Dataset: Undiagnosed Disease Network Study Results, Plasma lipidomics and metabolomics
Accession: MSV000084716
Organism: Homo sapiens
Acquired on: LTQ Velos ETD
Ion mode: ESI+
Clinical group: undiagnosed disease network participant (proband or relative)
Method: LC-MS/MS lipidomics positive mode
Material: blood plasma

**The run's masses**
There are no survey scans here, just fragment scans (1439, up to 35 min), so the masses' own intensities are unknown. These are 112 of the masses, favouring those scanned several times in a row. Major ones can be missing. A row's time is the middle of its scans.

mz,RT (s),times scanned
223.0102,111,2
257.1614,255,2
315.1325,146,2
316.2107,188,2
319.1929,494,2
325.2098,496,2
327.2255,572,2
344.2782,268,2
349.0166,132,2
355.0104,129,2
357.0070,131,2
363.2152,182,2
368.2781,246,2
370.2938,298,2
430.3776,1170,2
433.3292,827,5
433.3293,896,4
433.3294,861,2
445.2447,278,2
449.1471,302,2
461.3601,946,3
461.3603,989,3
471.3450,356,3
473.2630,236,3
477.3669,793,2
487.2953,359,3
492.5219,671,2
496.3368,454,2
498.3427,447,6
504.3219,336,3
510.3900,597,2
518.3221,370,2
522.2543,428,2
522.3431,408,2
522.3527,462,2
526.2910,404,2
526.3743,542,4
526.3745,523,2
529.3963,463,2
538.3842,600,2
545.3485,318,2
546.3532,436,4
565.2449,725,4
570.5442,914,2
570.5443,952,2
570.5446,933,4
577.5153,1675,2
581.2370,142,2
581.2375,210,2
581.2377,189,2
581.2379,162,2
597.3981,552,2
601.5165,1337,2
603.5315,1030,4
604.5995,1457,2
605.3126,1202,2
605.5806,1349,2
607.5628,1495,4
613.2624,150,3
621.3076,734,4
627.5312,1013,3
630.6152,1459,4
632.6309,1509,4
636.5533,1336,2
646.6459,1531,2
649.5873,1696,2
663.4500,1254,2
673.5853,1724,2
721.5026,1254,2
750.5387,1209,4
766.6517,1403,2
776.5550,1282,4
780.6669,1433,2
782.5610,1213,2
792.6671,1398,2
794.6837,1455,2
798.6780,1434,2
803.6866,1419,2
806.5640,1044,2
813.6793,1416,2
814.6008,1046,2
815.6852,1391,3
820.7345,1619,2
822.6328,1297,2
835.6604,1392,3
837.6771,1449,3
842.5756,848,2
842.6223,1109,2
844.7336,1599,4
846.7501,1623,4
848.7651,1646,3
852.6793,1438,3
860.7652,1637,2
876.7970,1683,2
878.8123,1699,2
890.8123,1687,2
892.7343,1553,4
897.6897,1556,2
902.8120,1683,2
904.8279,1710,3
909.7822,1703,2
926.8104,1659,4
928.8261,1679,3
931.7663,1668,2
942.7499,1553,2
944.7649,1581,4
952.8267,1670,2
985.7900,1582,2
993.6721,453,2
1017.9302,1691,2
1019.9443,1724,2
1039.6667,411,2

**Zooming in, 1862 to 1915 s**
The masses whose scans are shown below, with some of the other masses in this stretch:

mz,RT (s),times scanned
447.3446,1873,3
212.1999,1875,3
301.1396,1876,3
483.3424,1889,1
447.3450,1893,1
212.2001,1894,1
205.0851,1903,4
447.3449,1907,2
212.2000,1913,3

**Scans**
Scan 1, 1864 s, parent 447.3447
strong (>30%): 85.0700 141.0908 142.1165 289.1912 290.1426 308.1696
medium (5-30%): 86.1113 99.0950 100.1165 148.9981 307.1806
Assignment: Ion formula probably C28H47O4+. A better scan would help confirm this. Some main peaks are unassigned, so the spectrum may be mixed.

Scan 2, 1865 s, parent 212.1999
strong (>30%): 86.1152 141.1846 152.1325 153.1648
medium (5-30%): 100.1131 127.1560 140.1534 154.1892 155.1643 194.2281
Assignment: Ion formula probably C13H26NO+. A better scan would help confirm this. Some main peaks are unassigned, so the spectrum may be mixed.

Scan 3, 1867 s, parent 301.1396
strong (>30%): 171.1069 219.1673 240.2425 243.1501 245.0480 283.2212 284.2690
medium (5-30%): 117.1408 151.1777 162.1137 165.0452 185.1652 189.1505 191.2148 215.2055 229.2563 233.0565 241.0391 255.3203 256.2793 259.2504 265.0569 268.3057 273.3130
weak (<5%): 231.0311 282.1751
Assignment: Ion formula probably C16H22NaO4+. A better scan would help confirm this. Some main peaks are unassigned, so the spectrum may be mixed.

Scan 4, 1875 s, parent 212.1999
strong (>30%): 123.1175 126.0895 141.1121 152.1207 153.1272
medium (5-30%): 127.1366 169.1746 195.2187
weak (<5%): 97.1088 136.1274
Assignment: Ion formula probably C13H26NO+.

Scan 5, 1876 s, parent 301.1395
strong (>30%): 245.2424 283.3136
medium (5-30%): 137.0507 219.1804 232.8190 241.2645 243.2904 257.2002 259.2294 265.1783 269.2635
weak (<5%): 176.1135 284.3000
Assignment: Ion formula probably C16H22NaO4+. A better scan would help confirm this.

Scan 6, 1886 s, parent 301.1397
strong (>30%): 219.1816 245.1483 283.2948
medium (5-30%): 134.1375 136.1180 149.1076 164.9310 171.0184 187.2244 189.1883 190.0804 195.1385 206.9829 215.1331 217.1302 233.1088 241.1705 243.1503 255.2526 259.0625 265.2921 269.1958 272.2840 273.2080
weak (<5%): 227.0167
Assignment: Ion formula probably C16H22NaO4+. A better scan would help confirm this.

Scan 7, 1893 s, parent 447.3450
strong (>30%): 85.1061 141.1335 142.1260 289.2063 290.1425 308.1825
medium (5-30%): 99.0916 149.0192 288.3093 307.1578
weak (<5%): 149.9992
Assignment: Ion formula probably C28H47O4+. A better scan would help confirm this. Some main peaks are unassigned, so the spectrum may be mixed.

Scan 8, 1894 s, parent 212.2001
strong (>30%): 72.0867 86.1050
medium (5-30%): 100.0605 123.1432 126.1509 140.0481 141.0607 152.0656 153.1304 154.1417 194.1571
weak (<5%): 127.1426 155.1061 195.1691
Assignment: Ion formula probably C13H26NO+. A better scan would help confirm this. Some main peaks are unassigned, so the spectrum may be mixed.

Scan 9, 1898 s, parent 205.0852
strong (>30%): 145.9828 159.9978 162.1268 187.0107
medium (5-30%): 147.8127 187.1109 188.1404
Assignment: Ion formula probably C12H13O3+. A better scan would help confirm this.

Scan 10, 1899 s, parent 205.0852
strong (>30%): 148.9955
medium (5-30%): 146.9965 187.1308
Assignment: Ion formula probably C12H13O3+. A better scan would help confirm this. Some main peaks are unassigned, so the spectrum may be mixed.

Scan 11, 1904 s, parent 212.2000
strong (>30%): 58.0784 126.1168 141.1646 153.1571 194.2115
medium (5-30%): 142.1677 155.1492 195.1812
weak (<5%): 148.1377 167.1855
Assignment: Ion formula probably C13H26NO+. A better scan would help confirm this. Some main peaks are unassigned, so the spectrum may be mixed.

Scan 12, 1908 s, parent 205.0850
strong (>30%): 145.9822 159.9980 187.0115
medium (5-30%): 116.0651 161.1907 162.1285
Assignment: Ion formula probably C12H13O3+. A better scan would help confirm this.

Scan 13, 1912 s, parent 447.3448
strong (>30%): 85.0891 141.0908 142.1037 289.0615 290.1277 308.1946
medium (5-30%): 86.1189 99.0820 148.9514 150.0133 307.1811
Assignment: Ion formula probably C28H47O4+. Some main peaks are unassigned, so the spectrum may be mixed.

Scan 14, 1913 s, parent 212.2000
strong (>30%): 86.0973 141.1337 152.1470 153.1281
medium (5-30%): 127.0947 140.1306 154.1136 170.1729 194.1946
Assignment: Ion formula probably C13H26NO+. A better scan would help confirm this. Some main peaks are unassigned, so the spectrum may be mixed.

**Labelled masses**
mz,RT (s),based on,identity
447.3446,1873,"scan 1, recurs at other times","tentatively C28H47O4+ (the spectrum may be mixed) (perhaps background, or a peak's tail)"
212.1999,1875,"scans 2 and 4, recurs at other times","tentatively C13H26NO+ (the spectrum may be mixed) (perhaps background, or a peak's tail)"
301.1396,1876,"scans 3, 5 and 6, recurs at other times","tentatively C16H22NaO4+ (the spectrum may be mixed) (perhaps background, or a peak's tail)"
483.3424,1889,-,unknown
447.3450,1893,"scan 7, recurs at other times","tentatively C28H47O4+ (the spectrum may be mixed) (perhaps background, or a peak's tail)"
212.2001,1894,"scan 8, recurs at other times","tentatively C13H26NO+ (the spectrum may be mixed) (perhaps background, or a peak's tail)"
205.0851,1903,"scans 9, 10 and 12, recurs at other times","tentatively C12H13O3+ (perhaps background, or a peak's tail)"
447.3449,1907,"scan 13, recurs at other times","tentatively C28H47O4+ (the spectrum may be mixed) (perhaps background, or a peak's tail)"
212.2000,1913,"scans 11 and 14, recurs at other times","tentatively C13H26NO+ (the spectrum may be mixed) (perhaps background, or a peak's tail)"